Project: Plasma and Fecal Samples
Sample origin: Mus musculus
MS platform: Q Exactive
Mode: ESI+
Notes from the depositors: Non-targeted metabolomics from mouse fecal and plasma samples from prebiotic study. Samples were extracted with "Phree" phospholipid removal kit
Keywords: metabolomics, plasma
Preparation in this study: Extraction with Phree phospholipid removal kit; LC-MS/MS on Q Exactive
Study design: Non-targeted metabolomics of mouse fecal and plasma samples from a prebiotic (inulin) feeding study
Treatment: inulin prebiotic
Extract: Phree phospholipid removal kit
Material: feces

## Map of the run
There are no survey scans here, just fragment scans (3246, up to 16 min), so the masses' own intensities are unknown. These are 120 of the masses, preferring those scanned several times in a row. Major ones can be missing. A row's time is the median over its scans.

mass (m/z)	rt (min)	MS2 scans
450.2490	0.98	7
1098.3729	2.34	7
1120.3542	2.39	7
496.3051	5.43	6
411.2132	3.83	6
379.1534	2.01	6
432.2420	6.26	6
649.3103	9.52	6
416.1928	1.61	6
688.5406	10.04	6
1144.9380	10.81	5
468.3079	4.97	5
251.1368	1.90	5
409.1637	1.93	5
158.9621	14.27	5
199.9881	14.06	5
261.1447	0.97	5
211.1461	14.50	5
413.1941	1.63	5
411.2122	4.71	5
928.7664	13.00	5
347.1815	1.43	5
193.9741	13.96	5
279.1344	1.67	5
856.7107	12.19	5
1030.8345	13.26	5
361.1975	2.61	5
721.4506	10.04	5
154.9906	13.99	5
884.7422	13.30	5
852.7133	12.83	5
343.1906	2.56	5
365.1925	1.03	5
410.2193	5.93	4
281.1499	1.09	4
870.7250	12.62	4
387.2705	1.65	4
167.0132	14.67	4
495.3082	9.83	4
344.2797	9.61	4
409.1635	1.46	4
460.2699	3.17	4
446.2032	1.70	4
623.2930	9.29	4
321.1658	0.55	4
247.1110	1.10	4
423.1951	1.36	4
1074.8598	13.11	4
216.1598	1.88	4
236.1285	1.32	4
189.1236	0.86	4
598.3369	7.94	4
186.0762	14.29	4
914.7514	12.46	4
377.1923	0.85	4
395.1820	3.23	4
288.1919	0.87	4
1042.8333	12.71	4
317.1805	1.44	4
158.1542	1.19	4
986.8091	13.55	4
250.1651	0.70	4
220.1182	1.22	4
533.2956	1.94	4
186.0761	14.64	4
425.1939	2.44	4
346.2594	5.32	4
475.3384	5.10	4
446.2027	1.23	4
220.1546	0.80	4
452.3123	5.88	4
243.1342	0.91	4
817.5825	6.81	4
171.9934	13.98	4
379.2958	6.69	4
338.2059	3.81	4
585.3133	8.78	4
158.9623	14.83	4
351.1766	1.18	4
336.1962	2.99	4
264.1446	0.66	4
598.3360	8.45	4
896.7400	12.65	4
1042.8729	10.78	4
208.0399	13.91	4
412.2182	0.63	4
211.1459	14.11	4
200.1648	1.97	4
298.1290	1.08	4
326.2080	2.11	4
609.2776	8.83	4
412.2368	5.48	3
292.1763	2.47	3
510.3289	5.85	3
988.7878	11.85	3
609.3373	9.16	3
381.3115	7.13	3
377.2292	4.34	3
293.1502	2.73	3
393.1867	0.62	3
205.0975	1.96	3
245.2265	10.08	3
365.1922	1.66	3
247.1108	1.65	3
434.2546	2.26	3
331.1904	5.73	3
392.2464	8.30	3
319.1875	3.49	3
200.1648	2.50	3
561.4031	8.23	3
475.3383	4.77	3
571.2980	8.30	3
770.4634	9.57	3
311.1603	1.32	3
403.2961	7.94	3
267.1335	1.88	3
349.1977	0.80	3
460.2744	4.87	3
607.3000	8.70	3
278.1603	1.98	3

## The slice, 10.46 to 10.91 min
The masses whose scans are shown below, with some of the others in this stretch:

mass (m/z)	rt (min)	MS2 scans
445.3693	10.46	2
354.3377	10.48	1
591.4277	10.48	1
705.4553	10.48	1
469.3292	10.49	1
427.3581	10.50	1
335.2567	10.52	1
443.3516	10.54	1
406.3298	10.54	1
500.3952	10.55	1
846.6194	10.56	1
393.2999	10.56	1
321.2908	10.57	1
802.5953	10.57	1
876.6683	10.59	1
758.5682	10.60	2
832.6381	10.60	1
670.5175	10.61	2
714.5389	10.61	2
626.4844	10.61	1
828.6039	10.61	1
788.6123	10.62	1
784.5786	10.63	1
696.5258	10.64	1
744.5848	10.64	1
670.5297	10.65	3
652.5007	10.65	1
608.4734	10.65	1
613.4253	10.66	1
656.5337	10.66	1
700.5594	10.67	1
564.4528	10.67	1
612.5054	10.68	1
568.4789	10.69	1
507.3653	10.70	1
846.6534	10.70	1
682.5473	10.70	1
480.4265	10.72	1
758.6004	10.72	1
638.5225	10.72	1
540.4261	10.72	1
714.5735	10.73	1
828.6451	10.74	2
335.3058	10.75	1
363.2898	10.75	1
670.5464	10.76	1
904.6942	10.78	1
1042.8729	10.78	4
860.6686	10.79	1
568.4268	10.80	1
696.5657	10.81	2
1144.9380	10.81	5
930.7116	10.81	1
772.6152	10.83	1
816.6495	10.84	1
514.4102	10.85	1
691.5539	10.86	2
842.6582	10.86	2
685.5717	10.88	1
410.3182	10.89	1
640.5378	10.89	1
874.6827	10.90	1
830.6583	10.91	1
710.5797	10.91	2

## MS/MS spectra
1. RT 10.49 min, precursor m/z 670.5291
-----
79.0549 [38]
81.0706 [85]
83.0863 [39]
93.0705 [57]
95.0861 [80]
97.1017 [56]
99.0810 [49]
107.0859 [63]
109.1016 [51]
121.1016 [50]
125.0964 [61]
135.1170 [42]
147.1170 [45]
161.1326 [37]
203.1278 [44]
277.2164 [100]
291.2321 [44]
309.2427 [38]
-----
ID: Fragments with one fitting formula: 161.1326 C12H17+, 147.1170 C11H15+, 135.1170 C10H15+, 125.0964 C8H13O+, 121.1016 C9H13+, 109.1016 C8H13+, 107.0859 C8H11+, 99.0810 C6H11O+, 97.1017 C7H13+, 95.0861 C7H11+, 93.0705 C7H9+, 83.0863 C6H11+, 81.0706 C6H9+, 79.0549 C6H7+. No confident formula. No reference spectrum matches.

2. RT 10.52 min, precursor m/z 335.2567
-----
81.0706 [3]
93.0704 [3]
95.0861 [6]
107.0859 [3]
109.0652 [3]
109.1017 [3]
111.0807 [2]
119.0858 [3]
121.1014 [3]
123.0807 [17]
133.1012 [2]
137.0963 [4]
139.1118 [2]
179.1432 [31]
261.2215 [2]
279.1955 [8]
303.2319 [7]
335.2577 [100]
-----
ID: Composition C21H35O3+; not identified further.
Peaks: 81.0706 C6H9+; 93.0704 C7H9+; 95.0861 C7H11+; 107.0859 C8H11+; 109.0652 C7H9O+; 109.1017 C8H13+; 111.0807 C7H11O+; 119.0858 C9H11+; 121.1014 C9H13+; 123.0807 C8H11O+; 133.1012 C10H13+; 137.0963 C9H13O+; 139.1118 C9H15O+; 179.1432 C12H19O+; 261.2215 C18H29O+ loss of C3H6O2; 279.1955 C17H27O3+ loss of C4H8; 303.2319 C20H31O2+ loss of CH4O; 335.2577 C21H35O3+ (precursor)
Candidates for C21H34O3 [M+H]+, with the chance of each: methyl 9-(3,4-dimethyl-5-pentylfuran-2-yl)non-8-enoate, CCCCCc1oc(C=CCCCCCCC(=O)OC)c(C)c1C, p=0.36; not listed, p=0.64

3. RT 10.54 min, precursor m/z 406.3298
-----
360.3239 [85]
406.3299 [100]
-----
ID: Likely formula C23H45NO3 ([M+Na]+, ion C23H45NNaO3+). This ion alone may not settle the call.
Peaks: 360.3239 C22H43NNaO+ loss of CH2O2; 406.3299 C23H45NNaO3+ (precursor)

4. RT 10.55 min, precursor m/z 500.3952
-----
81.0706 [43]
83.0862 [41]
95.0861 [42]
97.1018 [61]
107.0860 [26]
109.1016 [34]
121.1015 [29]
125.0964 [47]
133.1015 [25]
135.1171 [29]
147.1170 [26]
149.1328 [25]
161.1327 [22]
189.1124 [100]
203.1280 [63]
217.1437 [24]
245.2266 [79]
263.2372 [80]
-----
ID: Likely formula C28H50O6 ([M+NH4]+, ion C28H54NO6+).
Peaks: 81.0706 C6H9+; 83.0862 C6H11+; 95.0861 C7H11+; 97.1018 C7H13+; 107.0860 C8H11+; 109.1016 C8H13+; 121.1015 C9H13+; 125.0964 C8H13O+; 133.1015 C10H13+; 135.1171 C10H15+; 147.1170 C11H15+; 149.1328 C11H17+; 161.1327 C12H17+; 189.1124 C9H17O4+; 203.1280 C10H19O4+; 217.1437 C11H21O4+; 245.2266 C18H29+; 263.2372 C18H31O+

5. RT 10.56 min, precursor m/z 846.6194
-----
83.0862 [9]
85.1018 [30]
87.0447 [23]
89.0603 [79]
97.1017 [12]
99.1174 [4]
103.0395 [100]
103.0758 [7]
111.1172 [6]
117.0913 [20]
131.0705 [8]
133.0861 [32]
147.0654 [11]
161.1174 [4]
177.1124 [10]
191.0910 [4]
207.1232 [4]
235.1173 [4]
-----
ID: Likely formula C42H84O15 ([M+NH4]+, ion C42H88NO15+).
Peaks: 83.0862 C6H11+; 85.1018 C6H13+; 87.0447 C4H7O2+; 89.0603 C4H9O2+; 97.1017 C7H13+; 103.0395 C4H7O3+; 103.0758 C5H11O2+; 111.1172 C8H15+; 117.0913 C6H13O2+; 131.0705 C6H11O3+; 133.0861 C6H13O3+; 147.0654 C6H11O4+; 177.1124 C8H17O4+; 235.1173 C10H19O6+
Candidates for C42H84O15 [M+NH4]+, with the chance of each: CCCCCCCCCCCCCCCCOCCOCCOCCOCCOCCOCCOCCOCCOCCOCCOCCOCCOCC(=O)O, p=0.44; not listed, p=0.56

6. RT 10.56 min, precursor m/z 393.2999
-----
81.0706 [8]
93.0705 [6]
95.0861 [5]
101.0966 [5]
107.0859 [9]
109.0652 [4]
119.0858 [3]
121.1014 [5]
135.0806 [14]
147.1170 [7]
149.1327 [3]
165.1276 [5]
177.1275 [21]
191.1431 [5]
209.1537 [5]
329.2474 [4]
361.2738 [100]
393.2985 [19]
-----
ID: Composition C24H41O4+; not identified further.
Peaks: 81.0706 C6H9+; 93.0705 C7H9+; 95.0861 C7H11+; 101.0966 C6H13O+; 107.0859 C8H11+; 121.1014 C9H13+; 135.0806 C9H11O+; 147.1170 C11H15+; 165.1276 C11H17O+; 177.1275 C12H17O+; 191.1431 C13H19O+; 209.1537 C13H21O2+; 329.2474 C22H33O2+; 361.2738 C23H37O3+ loss of CH4O; 393.2985 C24H41O4+ (precursor)

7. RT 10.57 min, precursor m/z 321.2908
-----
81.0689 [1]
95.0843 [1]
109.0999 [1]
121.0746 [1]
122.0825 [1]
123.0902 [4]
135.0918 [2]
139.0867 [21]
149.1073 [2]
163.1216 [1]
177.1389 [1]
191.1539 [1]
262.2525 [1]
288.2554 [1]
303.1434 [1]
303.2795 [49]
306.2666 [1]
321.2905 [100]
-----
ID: Composition C20H37N2O+; not identified further.
Peaks: 139.0867 C7H11N2O+; 149.1073 C9H13N2+; 303.2795 C20H35N2+ loss of H2O; 321.2905 C20H37N2O+ (precursor)

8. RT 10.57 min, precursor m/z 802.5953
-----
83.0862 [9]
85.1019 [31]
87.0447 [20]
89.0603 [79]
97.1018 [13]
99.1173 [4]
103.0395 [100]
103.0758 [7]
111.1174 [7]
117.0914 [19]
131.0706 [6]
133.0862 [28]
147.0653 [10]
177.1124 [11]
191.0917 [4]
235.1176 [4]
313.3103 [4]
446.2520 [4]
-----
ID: Fragments with one fitting formula: 133.0862 C6H13O3+, 131.0706 C6H11O3+, 117.0914 C6H13O2+, 111.1174 C8H15+, 103.0758 C5H11O2+, 103.0395 C4H7O3+, 97.1018 C7H13+, 89.0603 C4H9O2+, 87.0447 C4H7O2+, 85.1019 C6H13+, 83.0862 C6H11+. Often a marker: 133.0862 (polyethylene glycol unit), 89.0603 (polyethylene glycol unit); isomers are possible. No confident formula. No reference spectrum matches.

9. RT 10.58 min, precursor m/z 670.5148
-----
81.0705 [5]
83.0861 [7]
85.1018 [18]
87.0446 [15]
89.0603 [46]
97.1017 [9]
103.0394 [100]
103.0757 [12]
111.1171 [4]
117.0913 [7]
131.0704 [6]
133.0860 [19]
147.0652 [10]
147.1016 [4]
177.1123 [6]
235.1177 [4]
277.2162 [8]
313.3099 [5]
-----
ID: Fragments with one fitting formula: 133.0860 C6H13O3+, 131.0704 C6H11O3+, 117.0913 C6H13O2+, 103.0757 C5H11O2+, 103.0394 C4H7O3+, 97.1017 C7H13+, 89.0603 C4H9O2+, 87.0446 C4H7O2+, 85.1018 C6H13+, 83.0861 C6H11+. Often a marker: 133.0860 (polyethylene glycol unit), 89.0603 (polyethylene glycol unit); isomers are possible. No confident formula. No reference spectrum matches.

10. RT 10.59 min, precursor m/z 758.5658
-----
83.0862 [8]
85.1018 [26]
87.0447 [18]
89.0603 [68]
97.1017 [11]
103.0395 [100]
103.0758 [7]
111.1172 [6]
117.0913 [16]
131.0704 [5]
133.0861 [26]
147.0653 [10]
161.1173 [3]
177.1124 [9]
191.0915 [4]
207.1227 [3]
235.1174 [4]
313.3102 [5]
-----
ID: Tentatively CCCCCCCCCCCCCCCCOCCOCCOCCOCCOCCOCCOCCOCCOCCOCCOCC(=O)O or a related isomer (C38H76O13, [M+NH4]+).
Peaks: 83.0862 C6H11+; 85.1018 C6H13+; 87.0447 C4H7O2+; 89.0603 C4H9O2+; 97.1017 C7H13+; 103.0395 C4H7O3+; 103.0758 C5H11O2+; 111.1172 C8H15+; 117.0913 C6H13O2+; 131.0704 C6H11O3+; 133.0861 C6H13O3+; 147.0653 C6H11O4+; 177.1124 C8H17O4+; 235.1174 C10H19O6+; 313.3102 C20H41O2+

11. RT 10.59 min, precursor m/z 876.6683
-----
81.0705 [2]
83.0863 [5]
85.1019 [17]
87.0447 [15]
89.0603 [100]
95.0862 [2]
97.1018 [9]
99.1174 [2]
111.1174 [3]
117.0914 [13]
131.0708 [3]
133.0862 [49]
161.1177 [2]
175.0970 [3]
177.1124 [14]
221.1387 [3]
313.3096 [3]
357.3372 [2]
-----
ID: Fragments with one fitting formula: 133.0862 C6H13O3+, 117.0914 C6H13O2+, 97.1018 C7H13+, 89.0603 C4H9O2+, 87.0447 C4H7O2+, 85.1019 C6H13+, 83.0863 C6H11+. Often a marker: 133.0862 (polyethylene glycol unit), 89.0603 (polyethylene glycol unit); isomers are possible. No confident formula. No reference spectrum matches.

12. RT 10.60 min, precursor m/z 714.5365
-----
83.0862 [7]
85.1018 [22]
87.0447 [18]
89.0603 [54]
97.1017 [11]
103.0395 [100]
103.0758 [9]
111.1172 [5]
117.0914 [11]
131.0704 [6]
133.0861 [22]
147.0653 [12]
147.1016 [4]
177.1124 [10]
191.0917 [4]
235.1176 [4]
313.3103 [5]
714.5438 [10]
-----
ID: Tentatively CCCCCCCCCCCCCCCCOCCOCCOCCOCCOCCOCCOCCOCCOCCOCC(=O)O or a related isomer (C36H72O12, [M+NH4]+).
Peaks: 83.0862 C6H11+; 85.1018 C6H13+; 87.0447 C4H7O2+; 89.0603 C4H9O2+; 97.1017 C7H13+; 103.0395 C4H7O3+; 103.0758 C5H11O2+; 111.1172 C8H15+; 117.0914 C6H13O2+; 131.0704 C6H11O3+; 133.0861 C6H13O3+; 147.0653 C6H11O4+; 147.1016 C7H15O3+; 177.1124 C8H17O4+; 191.0917 C8H15O5+; 235.1176 C10H19O6+; 313.3103 C20H41O2+; 714.5438 C36H76NO12+ (precursor)

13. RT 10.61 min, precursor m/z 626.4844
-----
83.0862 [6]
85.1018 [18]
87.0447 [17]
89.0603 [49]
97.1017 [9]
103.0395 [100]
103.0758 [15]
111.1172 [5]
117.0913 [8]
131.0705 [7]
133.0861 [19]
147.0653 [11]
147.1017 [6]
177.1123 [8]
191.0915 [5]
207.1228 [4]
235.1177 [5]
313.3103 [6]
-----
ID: Tentatively CCCCCCCCCCCCCCCCOCCOCCOCCOCCOCCOCCOCCOCC(=O)O or a related isomer (C32H64O10, [M+NH4]+).
Peaks: 83.0862 C6H11+; 85.1018 C6H13+; 87.0447 C4H7O2+; 89.0603 C4H9O2+; 97.1017 C7H13+; 103.0395 C4H7O3+; 103.0758 C5H11O2+; 111.1172 C8H15+; 117.0913 C6H13O2+; 131.0705 C6H11O3+; 133.0861 C6H13O3+; 147.0653 C6H11O4+; 147.1017 C7H15O3+; 177.1123 C8H17O4+; 191.0915 C8H15O5+; 235.1177 C10H19O6+; 313.3103 C20H41O2+

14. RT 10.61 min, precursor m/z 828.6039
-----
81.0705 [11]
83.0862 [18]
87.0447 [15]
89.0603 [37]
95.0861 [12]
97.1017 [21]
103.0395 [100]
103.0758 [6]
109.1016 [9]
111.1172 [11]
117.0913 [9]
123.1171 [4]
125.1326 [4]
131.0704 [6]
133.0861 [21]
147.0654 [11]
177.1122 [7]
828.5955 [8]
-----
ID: Tentative composition C42H86NO14+. This ion alone may not settle the call.
Peaks: 81.0705 C6H9+; 83.0862 C6H11+; 87.0447 C4H7O2+; 89.0603 C4H9O2+; 95.0861 C7H11+; 97.1017 C7H13+; 103.0395 C4H7O3+; 103.0758 C5H11O2+; 109.1016 C8H13+; 111.1172 C8H15+; 117.0913 C6H13O2+; 123.1171 C9H15+; 131.0704 C6H11O3+; 133.0861 C6H13O3+; 147.0654 C6H11O4+; 177.1122 C8H17O4+

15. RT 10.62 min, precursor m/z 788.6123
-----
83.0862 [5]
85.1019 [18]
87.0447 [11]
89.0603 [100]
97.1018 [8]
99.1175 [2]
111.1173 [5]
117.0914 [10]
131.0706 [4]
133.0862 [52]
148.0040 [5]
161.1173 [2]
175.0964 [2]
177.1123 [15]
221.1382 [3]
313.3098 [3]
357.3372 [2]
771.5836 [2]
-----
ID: Tentatively CCCCCCCCCCCCCCCCOCCOCCOCCOCCOCCOCCOCCOCCOCCOCCOCCOCCO or a related isomer (C40H82O13, [M+NH4]+).
Peaks: 83.0862 C6H11+; 85.1019 C6H13+; 87.0447 C4H7O2+; 89.0603 C4H9O2+; 97.1018 C7H13+; 111.1173 C8H15+; 117.0914 C6H13O2+; 133.0862 C6H13O3+; 177.1123 C8H17O4+
Candidates for C40H82O13 [M+NH4]+, with the chance of each: CCCCCCCCCCCCCCCCOCCOCCOCCOCCOCCOCCOCCOCCOCCOCCOCCOCCO, p=0.38; CCCCCCCCC(CCCCCC)COCCOCCOCCOCCOCCOCCOCCOCCOCCOCCOCCOCCO, p=0.05; CCCCCCCCCCCCC(CC)COCCOCCOCCOCCOCCOCCOCCOCCOCCOCCOCCOCCO, p=0.04; not listed, p=0.53

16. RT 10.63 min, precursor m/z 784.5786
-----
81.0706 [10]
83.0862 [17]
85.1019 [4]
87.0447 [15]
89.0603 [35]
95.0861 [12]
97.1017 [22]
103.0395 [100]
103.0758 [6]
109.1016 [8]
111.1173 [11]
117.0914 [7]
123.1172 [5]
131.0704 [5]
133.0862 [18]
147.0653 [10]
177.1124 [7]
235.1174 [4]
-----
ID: [M+NH4]+ of C40H78O13; probably CCCCCCCCC=CCCCCCCCCOCCOCCOCCOCCOCCOCCOCCOCCOCCOCCOCC(=O)O or a near isomer. Likely class: Carboxylic acids and derivatives.
Peaks: 81.0706 C6H9+; 83.0862 C6H11+; 87.0447 C4H7O2+; 89.0603 C4H9O2+; 95.0861 C7H11+; 97.1017 C7H13+; 103.0395 C4H7O3+; 103.0758 C5H11O2+; 109.1016 C8H13+; 111.1173 C8H15+; 117.0914 C6H13O2+; 123.1172 C9H15+; 131.0704 C6H11O3+; 133.0862 C6H13O3+; 147.0653 C6H11O4+; 177.1124 C8H17O4+; 235.1174 C10H19O6+

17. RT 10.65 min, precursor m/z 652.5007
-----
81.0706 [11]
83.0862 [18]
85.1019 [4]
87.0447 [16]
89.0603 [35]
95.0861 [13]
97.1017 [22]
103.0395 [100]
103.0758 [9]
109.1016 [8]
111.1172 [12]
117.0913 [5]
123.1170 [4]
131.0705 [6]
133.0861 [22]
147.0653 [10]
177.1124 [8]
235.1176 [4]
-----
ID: Likely formula C34H66O10 ([M+NH4]+, ion C34H70NO10+). Likely class: Carboxylic acids and derivatives.
Peaks: 81.0706 C6H9+; 83.0862 C6H11+; 87.0447 C4H7O2+; 95.0861 C7H11+; 97.1017 C7H13+; 103.0395 C4H7O3+; 103.0758 C5H11O2+; 109.1016 C8H13+; 111.1172 C8H15+; 117.0913 C6H13O2+; 123.1170 C9H15+; 131.0705 C6H11O3+; 147.0653 C6H11O4+
Candidates for C34H66O10 [M+NH4]+, with the chance of each: CCCCCCCCC=CCCCCCCCCOCCOCCOCCOCCOCCOCCOCCOCC(=O)O (in silico), p=0.21; not listed, p=0.79

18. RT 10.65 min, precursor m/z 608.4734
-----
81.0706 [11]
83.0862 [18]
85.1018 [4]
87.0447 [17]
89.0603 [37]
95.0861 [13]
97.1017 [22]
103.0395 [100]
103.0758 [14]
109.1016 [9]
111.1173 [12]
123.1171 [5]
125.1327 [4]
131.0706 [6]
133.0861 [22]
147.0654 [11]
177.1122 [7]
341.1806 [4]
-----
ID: Likely formula C32H62O9 ([M+NH4]+, ion C32H66NO9+).
Peaks: 81.0706 C6H9+; 83.0862 C6H11+; 87.0447 C4H7O2+; 95.0861 C7H11+; 97.1017 C7H13+; 103.0395 C4H7O3+; 103.0758 C5H11O2+; 109.1016 C8H13+; 111.1173 C8H15+; 123.1171 C9H15+; 125.1327 C9H17+; 131.0706 C6H11O3+; 147.0654 C6H11O4+; 341.1806 C14H29O9+
Candidates for C32H62O9 [M+NH4]+, with the chance of each: CCCCCCCCC=CCCCCCCCCOCCOCCOCCOCCOCCOCCOCC(=O)O (in silico), p=0.21; not listed, p=0.79

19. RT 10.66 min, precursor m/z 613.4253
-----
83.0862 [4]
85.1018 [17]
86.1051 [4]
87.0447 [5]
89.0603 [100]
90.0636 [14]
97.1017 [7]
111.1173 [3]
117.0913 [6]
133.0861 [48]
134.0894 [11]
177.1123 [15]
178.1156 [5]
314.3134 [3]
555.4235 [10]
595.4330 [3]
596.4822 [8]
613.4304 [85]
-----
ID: Fragments with one fitting formula: 133.0861 C6H13O3+, 117.0913 C6H13O2+, 97.1017 C7H13+, 89.0603 C4H9O2+, 87.0447 C4H7O2+, 85.1018 C6H13+. Often a marker: 133.0861 (polyethylene glycol unit), 89.0603 (polyethylene glycol unit); isomers are possible. No confident formula. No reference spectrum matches.

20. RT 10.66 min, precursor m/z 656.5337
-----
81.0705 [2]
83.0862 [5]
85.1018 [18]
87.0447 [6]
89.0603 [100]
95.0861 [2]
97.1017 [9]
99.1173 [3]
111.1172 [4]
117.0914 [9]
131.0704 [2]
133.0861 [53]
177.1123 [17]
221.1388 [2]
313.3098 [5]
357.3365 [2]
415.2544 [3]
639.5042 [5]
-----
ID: Tentatively CCCCCCCCCCCCCCCCOCCOCCOCCOCCOCCOCCOCCOCCOCCO or a related isomer (C34H70O10, [M+NH4]+).
Peaks: 83.0862 C6H11+; 85.1018 C6H13+; 87.0447 C4H7O2+; 97.1017 C7H13+; 111.1172 C8H15+; 117.0914 C6H13O2+; 313.3098 C20H41O2+; 639.5042 C34H71O10+ loss of NH3

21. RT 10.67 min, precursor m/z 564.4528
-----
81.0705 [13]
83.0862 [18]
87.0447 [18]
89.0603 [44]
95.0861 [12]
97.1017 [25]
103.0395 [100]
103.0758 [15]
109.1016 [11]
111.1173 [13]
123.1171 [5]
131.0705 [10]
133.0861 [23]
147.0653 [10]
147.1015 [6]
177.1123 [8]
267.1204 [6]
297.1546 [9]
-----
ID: Fragments with one fitting formula: 133.0861 C6H13O3+, 131.0705 C6H11O3+, 123.1171 C9H15+, 111.1173 C8H15+, 109.1016 C8H13+, 103.0758 C5H11O2+, 103.0395 C4H7O3+, 97.1017 C7H13+, 95.0861 C7H11+, 89.0603 C4H9O2+, 87.0447 C4H7O2+, 83.0862 C6H11+, 81.0705 C6H9+. Often a marker: 133.0861 (polyethylene glycol unit), 89.0603 (polyethylene glycol unit); isomers are possible. No confident formula. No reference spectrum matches.

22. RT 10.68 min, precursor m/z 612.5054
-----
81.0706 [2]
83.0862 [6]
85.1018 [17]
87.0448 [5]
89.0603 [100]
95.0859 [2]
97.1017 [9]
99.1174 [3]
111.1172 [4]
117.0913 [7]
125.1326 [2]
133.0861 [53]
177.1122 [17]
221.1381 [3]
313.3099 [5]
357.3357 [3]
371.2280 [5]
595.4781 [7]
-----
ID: Tentatively CCCCCCCCCCCCCCCCOCCOCCOCCOCCOCCOCCOCCOCCO or a related isomer (C32H66O9, [M+NH4]+). Likely class: Organooxygen compounds.
Peaks: 83.0862 C6H11+; 85.1018 C6H13+; 87.0448 C4H7O2+; 97.1017 C7H13+; 111.1172 C8H15+; 117.0913 C6H13O2+; 313.3099 C20H41O2+; 371.2280 C16H35O9+; 595.4781 C32H67O9+ loss of NH3

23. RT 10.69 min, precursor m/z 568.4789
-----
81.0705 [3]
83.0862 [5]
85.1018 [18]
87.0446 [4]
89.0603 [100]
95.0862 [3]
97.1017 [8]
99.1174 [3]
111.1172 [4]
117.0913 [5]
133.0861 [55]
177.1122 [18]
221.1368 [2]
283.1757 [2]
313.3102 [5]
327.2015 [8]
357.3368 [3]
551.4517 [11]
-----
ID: Tentatively CCCCCCCCCCCCCCCCOCCOCCOCCOCCOCCOCCOCCO or a related isomer (C30H62O8, [M+NH4]+).
Peaks: 83.0862 C6H11+; 85.1018 C6H13+; 97.1017 C7H13+; 111.1172 C8H15+; 117.0913 C6H13O2+; 327.2015 C14H31O8+; 551.4517 C30H63O8+ loss of NH3

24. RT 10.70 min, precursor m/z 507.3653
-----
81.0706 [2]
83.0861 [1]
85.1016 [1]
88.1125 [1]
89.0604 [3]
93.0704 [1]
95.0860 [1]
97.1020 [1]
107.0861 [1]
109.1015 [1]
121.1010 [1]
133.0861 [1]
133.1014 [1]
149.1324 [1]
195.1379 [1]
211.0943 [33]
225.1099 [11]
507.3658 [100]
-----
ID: Tentative composition C28H52NaO6+. This ion alone may not settle the call.
Peaks: 81.0706 C6H9+; 211.0943 C9H16NaO4+; 225.1099 C10H18NaO4+; 507.3658 C28H52NaO6+ (precursor)

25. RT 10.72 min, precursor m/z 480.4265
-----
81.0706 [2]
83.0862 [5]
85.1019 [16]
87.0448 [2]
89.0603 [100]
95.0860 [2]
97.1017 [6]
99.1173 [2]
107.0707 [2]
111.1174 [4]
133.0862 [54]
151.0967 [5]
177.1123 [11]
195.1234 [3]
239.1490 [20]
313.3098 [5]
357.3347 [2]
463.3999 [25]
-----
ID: Tentatively 2-[2-[2-[2-(2-hexadecoxyethoxy)ethoxy]ethoxy]ethoxy]ethanol, CCCCCCCCCCCCCCCCOCCOCCOCCOCCOCCO or a related isomer (C26H54O6, [M+NH4]+).
Peaks: 83.0862 C6H11+; 85.1019 C6H13+; 97.1017 C7H13+; 111.1174 C8H15+; 151.0967 C6H15O4+; 239.1490 C10H23O6+; 463.3999 C26H55O6+ loss of NH3

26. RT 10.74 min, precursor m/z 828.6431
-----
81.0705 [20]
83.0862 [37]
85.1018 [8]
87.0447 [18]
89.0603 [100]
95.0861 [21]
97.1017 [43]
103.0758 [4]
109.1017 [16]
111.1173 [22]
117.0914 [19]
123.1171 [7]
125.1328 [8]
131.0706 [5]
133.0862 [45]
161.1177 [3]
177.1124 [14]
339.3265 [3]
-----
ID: Fragments with one fitting formula: 133.0862 C6H13O3+, 125.1328 C9H17+, 123.1171 C9H15+, 117.0914 C6H13O2+, 111.1173 C8H15+, 109.1017 C8H13+, 97.1017 C7H13+, 95.0861 C7H11+, 89.0603 C4H9O2+, 87.0447 C4H7O2+, 85.1018 C6H13+, 83.0862 C6H11+, 81.0705 C6H9+. Often a marker: 133.0862 (polyethylene glycol unit), 89.0603 (polyethylene glycol unit); isomers are possible. No confident formula. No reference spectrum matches.

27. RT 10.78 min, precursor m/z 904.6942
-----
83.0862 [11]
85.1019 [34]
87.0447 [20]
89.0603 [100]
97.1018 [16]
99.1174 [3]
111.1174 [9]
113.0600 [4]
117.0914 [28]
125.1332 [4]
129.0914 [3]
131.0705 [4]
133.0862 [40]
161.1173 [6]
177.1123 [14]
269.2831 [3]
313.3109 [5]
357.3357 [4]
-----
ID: Likely formula C46H94O15 ([M+NH4]+, ion C46H98NO15+).
Peaks: 83.0862 C6H11+; 85.1019 C6H13+; 87.0447 C4H7O2+; 89.0603 C4H9O2+; 97.1018 C7H13+; 111.1174 C8H15+; 117.0914 C6H13O2+; 131.0705 C6H11O3+; 133.0862 C6H13O3+; 161.1173 C8H17O3+; 177.1123 C8H17O4+; 313.3109 C20H41O2+
Candidates for C46H94O15 [M+NH4]+, with the chance of each: CCCCCCCCCCCCCCCCCCOCCOCCOCCOCCOCCOCCOCCOCCOCCOCCOCCOCCOCCOCCO, p=0.48; not listed, p=0.52

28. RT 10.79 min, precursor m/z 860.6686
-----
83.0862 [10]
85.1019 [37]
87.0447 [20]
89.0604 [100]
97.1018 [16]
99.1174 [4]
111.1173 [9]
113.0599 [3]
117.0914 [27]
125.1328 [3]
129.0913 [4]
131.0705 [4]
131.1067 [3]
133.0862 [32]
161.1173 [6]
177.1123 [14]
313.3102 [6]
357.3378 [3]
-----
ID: Tentatively CCCCCCCCCCCCCCCCCCOCCOCCOCCOCCOCCOCCOCCOCCOCCOCCOCCOCCOCCO or a related isomer (C44H90O14, [M+NH4]+). Likely class: Organooxygen compounds.
Peaks: 83.0862 C6H11+; 85.1019 C6H13+; 87.0447 C4H7O2+; 89.0604 C4H9O2+; 97.1018 C7H13+; 99.1174 C7H15+; 111.1173 C8H15+; 117.0914 C6H13O2+; 133.0862 C6H13O3+; 161.1173 C8H17O3+; 177.1123 C8H17O4+; 313.3102 C20H41O2+

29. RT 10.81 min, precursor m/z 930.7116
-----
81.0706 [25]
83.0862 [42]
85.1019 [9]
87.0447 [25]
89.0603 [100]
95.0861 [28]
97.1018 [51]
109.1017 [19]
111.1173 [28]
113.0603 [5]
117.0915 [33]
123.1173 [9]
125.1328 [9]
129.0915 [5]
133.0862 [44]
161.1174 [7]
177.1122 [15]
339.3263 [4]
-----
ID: Fragments with one fitting formula: 161.1174 C8H17O3+, 133.0862 C6H13O3+, 125.1328 C9H17+, 123.1173 C9H15+, 117.0915 C6H13O2+, 111.1173 C8H15+, 109.1017 C8H13+, 97.1018 C7H13+, 95.0861 C7H11+, 89.0603 C4H9O2+, 87.0447 C4H7O2+, 85.1019 C6H13+, 83.0862 C6H11+, 81.0706 C6H9+. Often a marker: 133.0862 (polyethylene glycol unit), 89.0603 (polyethylene glycol unit); isomers are possible. No confident formula. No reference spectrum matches.

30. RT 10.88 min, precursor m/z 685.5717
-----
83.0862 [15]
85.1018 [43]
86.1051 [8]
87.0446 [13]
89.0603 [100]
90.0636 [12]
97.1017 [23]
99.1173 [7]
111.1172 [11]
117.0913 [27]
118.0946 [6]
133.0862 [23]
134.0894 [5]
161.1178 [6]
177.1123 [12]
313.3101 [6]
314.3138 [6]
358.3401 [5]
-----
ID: Fragments with one fitting formula: 161.1178 C8H17O3+, 133.0862 C6H13O3+, 117.0913 C6H13O2+, 111.1172 C8H15+, 99.1173 C7H15+, 97.1017 C7H13+, 89.0603 C4H9O2+, 87.0446 C4H7O2+, 85.1018 C6H13+, 83.0862 C6H11+. Often a marker: 133.0862 (polyethylene glycol unit), 89.0603 (polyethylene glycol unit); isomers are possible. No confident formula. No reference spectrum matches.

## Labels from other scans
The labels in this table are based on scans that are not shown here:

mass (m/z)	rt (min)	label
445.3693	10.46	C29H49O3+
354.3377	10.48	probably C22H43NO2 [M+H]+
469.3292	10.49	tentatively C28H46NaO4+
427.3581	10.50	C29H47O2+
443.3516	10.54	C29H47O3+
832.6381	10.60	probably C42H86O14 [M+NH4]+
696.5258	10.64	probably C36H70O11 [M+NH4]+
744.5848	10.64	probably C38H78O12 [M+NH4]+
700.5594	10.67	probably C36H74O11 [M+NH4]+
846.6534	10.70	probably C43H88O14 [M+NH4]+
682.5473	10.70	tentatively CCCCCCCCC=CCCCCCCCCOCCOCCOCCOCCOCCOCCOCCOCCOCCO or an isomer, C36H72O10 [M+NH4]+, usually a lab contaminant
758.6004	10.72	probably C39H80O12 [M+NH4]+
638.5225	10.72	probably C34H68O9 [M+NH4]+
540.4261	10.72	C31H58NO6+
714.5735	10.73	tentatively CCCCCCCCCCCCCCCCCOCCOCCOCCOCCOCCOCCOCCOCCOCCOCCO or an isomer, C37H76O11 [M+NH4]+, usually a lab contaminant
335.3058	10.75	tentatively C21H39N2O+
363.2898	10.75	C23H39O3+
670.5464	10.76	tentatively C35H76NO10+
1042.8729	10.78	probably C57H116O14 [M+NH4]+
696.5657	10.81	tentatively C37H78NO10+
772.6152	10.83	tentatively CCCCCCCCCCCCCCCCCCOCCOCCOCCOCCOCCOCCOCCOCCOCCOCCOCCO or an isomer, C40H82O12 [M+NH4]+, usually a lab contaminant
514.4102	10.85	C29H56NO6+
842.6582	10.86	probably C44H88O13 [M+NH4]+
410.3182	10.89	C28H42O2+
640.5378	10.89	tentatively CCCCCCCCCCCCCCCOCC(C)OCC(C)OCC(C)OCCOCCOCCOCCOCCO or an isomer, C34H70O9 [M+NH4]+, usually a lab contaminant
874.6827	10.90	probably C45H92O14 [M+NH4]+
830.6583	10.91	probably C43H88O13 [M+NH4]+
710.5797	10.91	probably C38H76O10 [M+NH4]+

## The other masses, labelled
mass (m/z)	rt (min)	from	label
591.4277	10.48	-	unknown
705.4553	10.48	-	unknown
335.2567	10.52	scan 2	C21H35O3+
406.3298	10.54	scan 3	probably C23H45NO3 [M+Na]+
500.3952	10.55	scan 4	probably C28H50O6 [M+NH4]+
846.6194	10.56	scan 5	probably C42H84O15 [M+NH4]+
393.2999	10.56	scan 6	C24H41O4+
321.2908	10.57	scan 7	C20H37N2O+
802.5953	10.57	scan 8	unknown
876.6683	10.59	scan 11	unknown
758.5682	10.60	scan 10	tentatively CCCCCCCCCCCCCCCCOCCOCCOCCOCCOCCOCCOCCOCCOCCOCCOCC(=O)O or an isomer, C38H76O13 [M+NH4]+, usually a lab contaminant
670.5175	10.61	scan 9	unknown
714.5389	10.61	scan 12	tentatively CCCCCCCCCCCCCCCCOCCOCCOCCOCCOCCOCCOCCOCCOCCOCC(=O)O or an isomer, C36H72O12 [M+NH4]+, usually a lab contaminant
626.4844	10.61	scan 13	tentatively CCCCCCCCCCCCCCCCOCCOCCOCCOCCOCCOCCOCCOCC(=O)O or an isomer, C32H64O10 [M+NH4]+, usually a lab contaminant
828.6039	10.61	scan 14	tentatively C42H86NO14+
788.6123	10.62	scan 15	tentatively CCCCCCCCCCCCCCCCOCCOCCOCCOCCOCCOCCOCCOCCOCCOCCOCCOCCO or an isomer, C40H82O13 [M+NH4]+, usually a lab contaminant
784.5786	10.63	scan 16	likely CCCCCCCCC=CCCCCCCCCOCCOCCOCCOCCOCCOCCOCCOCCOCCOCCOCC(=O)O or an isomer, C40H78O13 [M+NH4]+, usually a lab contaminant
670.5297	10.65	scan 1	unknown
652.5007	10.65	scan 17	probably C34H66O10 [M+NH4]+
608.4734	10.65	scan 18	probably C32H62O9 [M+NH4]+
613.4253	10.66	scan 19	unknown
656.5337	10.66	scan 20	tentatively CCCCCCCCCCCCCCCCOCCOCCOCCOCCOCCOCCOCCOCCOCCO or an isomer, C34H70O10 [M+NH4]+, usually a lab contaminant
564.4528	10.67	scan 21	unknown
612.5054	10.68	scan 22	tentatively CCCCCCCCCCCCCCCCOCCOCCOCCOCCOCCOCCOCCOCCO or an isomer, C32H66O9 [M+NH4]+, usually a lab contaminant
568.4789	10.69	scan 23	tentatively CCCCCCCCCCCCCCCCOCCOCCOCCOCCOCCOCCOCCO or an isomer, C30H62O8 [M+NH4]+, usually a lab contaminant
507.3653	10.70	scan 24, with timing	tentatively C28H52NaO6+, though it may just be [M+2Na-H]+ of the molecule that gives 480.4265 (C26H54O6), usually a lab contaminant
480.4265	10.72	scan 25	tentatively 2-[2-[2-[2-(2-hexadecoxyethoxy)ethoxy]ethoxy]ethoxy]ethanol or an isomer, C26H54O6 [M+NH4]+, usually a lab contaminant
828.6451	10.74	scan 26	unknown
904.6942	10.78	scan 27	probably C46H94O15 [M+NH4]+
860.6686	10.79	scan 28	tentatively CCCCCCCCCCCCCCCCCCOCCOCCOCCOCCOCCOCCOCCOCCOCCOCCOCCOCCOCCO or an isomer, C44H90O14 [M+NH4]+, usually a lab contaminant
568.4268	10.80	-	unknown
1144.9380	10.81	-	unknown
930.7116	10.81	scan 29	unknown
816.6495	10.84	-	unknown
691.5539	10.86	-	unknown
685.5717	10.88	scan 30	unknown